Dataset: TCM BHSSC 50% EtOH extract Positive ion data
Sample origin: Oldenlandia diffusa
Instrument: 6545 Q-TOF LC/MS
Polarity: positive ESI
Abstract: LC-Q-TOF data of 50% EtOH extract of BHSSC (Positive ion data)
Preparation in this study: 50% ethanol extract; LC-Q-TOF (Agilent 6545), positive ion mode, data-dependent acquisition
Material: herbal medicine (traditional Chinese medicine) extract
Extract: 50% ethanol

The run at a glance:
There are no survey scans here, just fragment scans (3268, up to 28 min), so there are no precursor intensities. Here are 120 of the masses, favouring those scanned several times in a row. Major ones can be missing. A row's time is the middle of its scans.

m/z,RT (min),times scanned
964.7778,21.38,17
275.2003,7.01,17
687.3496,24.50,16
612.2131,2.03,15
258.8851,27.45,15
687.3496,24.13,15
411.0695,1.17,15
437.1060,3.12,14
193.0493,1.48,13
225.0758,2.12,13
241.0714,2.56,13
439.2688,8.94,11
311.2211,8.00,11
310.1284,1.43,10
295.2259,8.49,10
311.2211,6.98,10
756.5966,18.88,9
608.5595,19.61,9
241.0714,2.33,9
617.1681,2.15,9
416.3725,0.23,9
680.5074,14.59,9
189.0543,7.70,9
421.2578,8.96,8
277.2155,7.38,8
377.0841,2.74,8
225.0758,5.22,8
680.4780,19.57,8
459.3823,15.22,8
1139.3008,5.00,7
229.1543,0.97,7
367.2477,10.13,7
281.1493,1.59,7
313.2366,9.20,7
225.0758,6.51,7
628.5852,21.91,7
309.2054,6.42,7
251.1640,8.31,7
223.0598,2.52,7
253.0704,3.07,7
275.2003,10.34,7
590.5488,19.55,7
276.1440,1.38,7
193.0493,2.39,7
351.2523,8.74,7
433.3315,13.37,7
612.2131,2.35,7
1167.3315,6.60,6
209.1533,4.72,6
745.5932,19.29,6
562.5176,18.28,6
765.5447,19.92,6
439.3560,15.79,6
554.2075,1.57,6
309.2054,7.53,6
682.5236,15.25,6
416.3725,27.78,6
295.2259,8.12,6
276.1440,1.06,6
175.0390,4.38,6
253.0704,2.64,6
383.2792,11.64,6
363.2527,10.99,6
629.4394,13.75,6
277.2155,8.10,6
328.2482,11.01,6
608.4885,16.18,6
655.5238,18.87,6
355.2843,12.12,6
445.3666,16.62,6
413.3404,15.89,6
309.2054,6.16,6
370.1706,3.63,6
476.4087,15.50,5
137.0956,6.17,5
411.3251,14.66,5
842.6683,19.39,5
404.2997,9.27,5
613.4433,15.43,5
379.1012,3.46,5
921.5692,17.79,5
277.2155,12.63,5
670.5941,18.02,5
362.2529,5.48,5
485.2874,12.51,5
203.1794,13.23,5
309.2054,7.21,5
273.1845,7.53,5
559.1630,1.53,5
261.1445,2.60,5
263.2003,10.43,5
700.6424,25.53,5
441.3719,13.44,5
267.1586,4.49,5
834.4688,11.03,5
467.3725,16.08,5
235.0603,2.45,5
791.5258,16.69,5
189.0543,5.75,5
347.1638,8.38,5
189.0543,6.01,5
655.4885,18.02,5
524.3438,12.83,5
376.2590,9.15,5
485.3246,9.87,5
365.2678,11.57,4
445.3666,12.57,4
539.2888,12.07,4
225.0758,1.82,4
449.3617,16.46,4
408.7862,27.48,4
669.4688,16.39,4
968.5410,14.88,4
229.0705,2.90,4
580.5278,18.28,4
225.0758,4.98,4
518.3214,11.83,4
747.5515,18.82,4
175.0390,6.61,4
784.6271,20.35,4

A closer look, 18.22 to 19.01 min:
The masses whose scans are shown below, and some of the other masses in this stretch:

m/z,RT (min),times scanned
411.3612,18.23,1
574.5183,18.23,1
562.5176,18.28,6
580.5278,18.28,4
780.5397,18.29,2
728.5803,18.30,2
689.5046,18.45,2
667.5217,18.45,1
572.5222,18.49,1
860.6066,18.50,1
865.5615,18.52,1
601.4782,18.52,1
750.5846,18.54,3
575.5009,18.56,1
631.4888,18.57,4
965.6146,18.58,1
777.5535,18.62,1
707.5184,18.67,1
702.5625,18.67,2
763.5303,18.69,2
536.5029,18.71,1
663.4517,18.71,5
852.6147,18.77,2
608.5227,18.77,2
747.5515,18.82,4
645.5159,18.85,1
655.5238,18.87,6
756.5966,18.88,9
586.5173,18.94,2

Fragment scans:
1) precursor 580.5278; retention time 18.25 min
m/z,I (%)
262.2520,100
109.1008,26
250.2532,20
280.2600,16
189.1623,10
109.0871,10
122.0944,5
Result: Best ion formula, uncertain: C36H70NO4+. Another ion of the same compound would help confirm this. Estimated probability 0.61.
Assigned peaks:
- 262.2520: C18H32N+
- 189.1623: C14H21+
- 109.1008: C8H13+

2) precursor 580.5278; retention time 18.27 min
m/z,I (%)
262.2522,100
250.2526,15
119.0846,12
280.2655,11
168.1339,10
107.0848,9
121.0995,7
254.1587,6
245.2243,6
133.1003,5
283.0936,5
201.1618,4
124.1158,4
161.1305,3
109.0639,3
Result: Ion C36H70NO4+, likely [M+H]+ of C36H69NO4; structure open. Estimated probability 0.95. Likely class: Fatty Acyls.
Assigned peaks:
- 262.2522: C18H32N+
- 250.2526: C17H32N+
- 245.2243: C18H29+
- 119.0846: C9H11+
- 107.0848: C8H11+

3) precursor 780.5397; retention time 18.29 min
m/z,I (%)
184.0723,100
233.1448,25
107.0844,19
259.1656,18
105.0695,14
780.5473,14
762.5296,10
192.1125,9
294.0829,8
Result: By mass alone: 107.0844 C8H11+, 105.0695 C8H9+. Formula: undetermined. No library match.

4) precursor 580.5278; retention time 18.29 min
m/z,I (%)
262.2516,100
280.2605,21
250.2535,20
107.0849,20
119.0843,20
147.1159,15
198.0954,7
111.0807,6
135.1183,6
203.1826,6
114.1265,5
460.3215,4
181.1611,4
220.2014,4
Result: Ion C36H70NO4+, likely [M+H]+ of C36H69NO4; structure open. Estimated probability 0.95. Likely class: Fatty Acyls.
Assigned peaks:
- 262.2516: C18H32N+
- 147.1159: C11H15+
- 119.0843: C9H11+
- 114.1265: C7H16N+
- 111.0807: C7H11O+
- 107.0849: C8H11+

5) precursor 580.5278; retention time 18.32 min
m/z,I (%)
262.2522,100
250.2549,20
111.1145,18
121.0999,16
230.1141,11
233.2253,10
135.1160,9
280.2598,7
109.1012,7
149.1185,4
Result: Ion C36H70NO4+, likely [M+H]+ of C36H69NO4; structure open. Estimated probability 0.95. Likely class: Fatty Acyls.
Assigned peaks:
- 262.2522: C18H32N+
- 233.2253: C17H29+
- 135.1160: C10H15+
- 109.1012: C8H13+

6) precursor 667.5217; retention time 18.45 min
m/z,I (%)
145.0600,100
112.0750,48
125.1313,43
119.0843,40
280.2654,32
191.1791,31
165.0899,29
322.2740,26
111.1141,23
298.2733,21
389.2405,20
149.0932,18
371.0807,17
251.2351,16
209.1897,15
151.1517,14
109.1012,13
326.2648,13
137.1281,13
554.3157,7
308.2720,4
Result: By mass alone: 145.0600 C5H9N2O3+, 125.1313 C9H17+, 112.0750 C6H10NO+, 109.1012 C8H13+. Formula: undetermined. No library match.

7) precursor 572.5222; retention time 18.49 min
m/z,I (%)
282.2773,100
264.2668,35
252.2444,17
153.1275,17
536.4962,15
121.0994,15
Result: Tentatively the lipid Cer 34:0;O4 (C34H69NO5, [M+H]+). Estimated probability 0.55.
Assigned peaks:
- 282.2773: C18H36NO+
- 264.2668: C18H34N+
- 153.1275: C10H17O+

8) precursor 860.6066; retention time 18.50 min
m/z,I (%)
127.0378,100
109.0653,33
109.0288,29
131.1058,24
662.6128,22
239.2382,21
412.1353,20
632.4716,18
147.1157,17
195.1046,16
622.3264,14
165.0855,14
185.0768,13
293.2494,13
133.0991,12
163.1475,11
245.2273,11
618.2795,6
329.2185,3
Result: By mass alone: 163.1475 C12H19+, 147.1157 C11H15+, 131.1058 C7H15O2+. Formula: undetermined. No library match.

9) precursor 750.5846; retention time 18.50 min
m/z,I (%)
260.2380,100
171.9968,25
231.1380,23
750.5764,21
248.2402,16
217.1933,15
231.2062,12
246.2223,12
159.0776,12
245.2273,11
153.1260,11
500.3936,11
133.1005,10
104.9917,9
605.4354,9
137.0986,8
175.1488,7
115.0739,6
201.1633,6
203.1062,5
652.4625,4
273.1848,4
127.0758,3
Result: Best ion formula, uncertain: C44H80NO8+.

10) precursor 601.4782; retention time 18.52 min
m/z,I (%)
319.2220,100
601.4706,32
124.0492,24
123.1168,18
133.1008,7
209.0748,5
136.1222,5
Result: By mass alone: 123.1168 C9H15+. Formula: undetermined. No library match.

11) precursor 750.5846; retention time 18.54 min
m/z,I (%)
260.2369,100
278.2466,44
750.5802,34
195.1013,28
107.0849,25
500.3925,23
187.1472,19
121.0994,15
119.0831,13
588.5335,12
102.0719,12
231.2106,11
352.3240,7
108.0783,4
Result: Ion C44H80NO8+, likely [M+H]+ of C44H79NO8; structure open. Estimated probability 0.99. Likely class: Sphingolipids.
Assigned peaks:
- 750.5802: C44H80NO8+ precursor
- 588.5335: C38H70NO3+
- 500.3925: C28H54NO6+
- 278.2466: C18H32NO+
- 260.2369: C18H30N+
- 195.1013: C11H15O3+
- 187.1472: C14H19+
- 107.0849: C8H11+

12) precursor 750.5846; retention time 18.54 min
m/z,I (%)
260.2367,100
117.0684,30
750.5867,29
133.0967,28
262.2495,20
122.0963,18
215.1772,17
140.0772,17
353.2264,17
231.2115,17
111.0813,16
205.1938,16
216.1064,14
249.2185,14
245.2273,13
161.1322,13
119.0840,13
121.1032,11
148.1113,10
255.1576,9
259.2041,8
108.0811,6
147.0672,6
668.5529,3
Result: Ion C44H80NO8+, likely [M+H]+ of C44H79NO8; structure open. Estimated probability 0.88.
Assigned peaks:
- 750.5867: C44H80NO8+ precursor
- 260.2367: C18H30N+
- 259.2041: C18H27O+
- 255.1576: C14H23O4+
- 205.1938: C15H25+
- 161.1322: C12H17+
- 148.1113: C10H14N+
- 122.0963: C8H12N+
- 119.0840: C9H11+
- 117.0684: C9H9+
- 108.0811: C7H10N+

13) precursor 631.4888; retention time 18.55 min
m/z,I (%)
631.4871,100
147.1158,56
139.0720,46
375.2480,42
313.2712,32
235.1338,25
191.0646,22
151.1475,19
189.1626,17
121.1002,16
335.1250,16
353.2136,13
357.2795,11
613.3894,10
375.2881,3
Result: By mass alone: 151.1475 C11H19+, 147.1158 C11H15+. Formula: undetermined. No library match.

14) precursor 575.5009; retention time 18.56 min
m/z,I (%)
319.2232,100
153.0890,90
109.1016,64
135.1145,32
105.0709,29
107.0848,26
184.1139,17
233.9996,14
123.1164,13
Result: Best ion formula, uncertain: C37H67O4+. Some main peaks are unassigned, so the spectrum may be mixed.

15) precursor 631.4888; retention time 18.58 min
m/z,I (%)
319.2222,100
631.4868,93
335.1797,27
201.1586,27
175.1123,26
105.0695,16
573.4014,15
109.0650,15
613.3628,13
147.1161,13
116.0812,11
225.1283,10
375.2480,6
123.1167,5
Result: Best ion formula, uncertain: C37H68NaO6+.
Assigned peaks:
- 631.4868: C37H68NaO6+ precursor
- 375.2480: C21H36NaO4+
- 319.2222: C18H32NaO3+
- 147.1161: C11H15+
- 123.1167: C9H15+
- 109.0650: C7H9O+
- 105.0695: C8H9+

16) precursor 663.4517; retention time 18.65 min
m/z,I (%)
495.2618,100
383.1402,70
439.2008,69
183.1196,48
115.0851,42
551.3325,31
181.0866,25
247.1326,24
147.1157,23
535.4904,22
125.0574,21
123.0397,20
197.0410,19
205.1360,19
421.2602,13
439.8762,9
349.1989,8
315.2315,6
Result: Composition C42H64O4P+; not identified further.

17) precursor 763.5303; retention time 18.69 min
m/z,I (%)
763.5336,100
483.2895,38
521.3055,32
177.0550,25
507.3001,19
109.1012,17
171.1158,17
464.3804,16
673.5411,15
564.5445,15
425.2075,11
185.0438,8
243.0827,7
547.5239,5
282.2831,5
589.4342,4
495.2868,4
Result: By mass alone: 171.1158 C13H15+, 109.1012 C8H13+. Formula: undetermined. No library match.

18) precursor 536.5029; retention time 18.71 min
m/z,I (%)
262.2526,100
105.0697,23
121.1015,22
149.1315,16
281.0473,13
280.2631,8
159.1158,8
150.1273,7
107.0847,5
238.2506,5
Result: Tentatively the lipid Cer 34:2;O2 (C34H65NO3, [M+H]+). Estimated probability 0.53.
Assigned peaks:
- 280.2631: C18H34NO+
- 262.2526: C18H32N+
- 159.1158: C12H15+
- 150.1273: C10H16N+
- 149.1315: C11H17+
- 107.0847: C8H11+
- 105.0697: C8H9+

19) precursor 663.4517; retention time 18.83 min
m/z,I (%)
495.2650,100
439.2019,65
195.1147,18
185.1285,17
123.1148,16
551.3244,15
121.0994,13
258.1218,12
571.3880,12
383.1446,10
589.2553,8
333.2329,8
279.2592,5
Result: Formula: undetermined. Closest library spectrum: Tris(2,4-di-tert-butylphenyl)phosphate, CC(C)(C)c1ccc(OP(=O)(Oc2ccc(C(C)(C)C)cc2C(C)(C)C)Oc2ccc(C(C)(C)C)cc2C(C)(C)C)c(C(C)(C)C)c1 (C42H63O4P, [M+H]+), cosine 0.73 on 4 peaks; too weak to name it.

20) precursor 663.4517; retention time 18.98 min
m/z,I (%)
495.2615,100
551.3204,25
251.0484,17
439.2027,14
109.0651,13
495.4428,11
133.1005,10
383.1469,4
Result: [M+H]+ of C42H63O4P, probably Tris(2,4-di-tert-butylphenyl)phosphate, CC(C)(C)c1ccc(OP(=O)(Oc2ccc(C(C)(C)C)cc2C(C)(C)C)Oc2ccc(C(C)(C)C)cc2C(C)(C)C)c(C(C)(C)C)c1. Estimated probability 0.72.
Structure candidates for C42H63O4P [M+H]+, most likely first:
- Tris(2,4-di-tert-butylphenyl)phosphate, CC(C)(C)c1ccc(OP(=O)(Oc2ccc(C(C)(C)C)cc2C(C)(C)C)Oc2ccc(C(C)(C)C)cc2C(C)(C)C)c(C(C)(C)C)c1: 0.72
- tris(3,5-ditert-butylphenyl) phosphate, CC(C)(C)c1cc(OP(=O)(Oc2cc(C(C)(C)C)cc(C(C)(C)C)c2)Oc2cc(C(C)(C)C)cc(C(C)(C)C)c2)cc(C(C)(C)C)c1: 0.04
- something else: 0.24
Assigned peaks:
- 495.2615: C30H40O4P+
- 439.2027: C26H32O4P+
- 109.0651: C7H9O+

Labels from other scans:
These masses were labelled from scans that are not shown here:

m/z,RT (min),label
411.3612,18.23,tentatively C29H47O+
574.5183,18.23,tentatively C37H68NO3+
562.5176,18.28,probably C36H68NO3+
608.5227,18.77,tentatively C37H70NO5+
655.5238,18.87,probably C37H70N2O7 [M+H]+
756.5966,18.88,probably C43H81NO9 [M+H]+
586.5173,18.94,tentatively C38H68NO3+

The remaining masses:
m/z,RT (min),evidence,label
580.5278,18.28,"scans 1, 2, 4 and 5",probably C36H69NO4 [M+H]+
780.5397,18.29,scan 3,not assigned
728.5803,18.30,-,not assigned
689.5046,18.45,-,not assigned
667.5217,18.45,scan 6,not assigned
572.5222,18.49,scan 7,"tentatively Cer 34:0;O4, C34H69NO5 [M+H]+"
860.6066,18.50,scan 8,not assigned
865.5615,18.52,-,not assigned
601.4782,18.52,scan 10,not assigned
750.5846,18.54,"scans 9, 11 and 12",probably C44H79NO8 [M+H]+
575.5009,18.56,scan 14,tentatively C37H67O4+ (the spectrum may be mixed)
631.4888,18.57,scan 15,tentatively C37H68NaO6+
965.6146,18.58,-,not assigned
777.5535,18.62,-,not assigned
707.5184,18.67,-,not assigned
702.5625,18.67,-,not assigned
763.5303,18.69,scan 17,not assigned
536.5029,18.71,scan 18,"tentatively Cer 34:2;O2, C34H65NO3 [M+H]+"
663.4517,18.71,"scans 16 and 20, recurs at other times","likely Tris(2,4-di-tert-butylphenyl)phosphate, C42H63O4P [M+H]+, usually a lab contaminant (perhaps background, or a peak's tail)"
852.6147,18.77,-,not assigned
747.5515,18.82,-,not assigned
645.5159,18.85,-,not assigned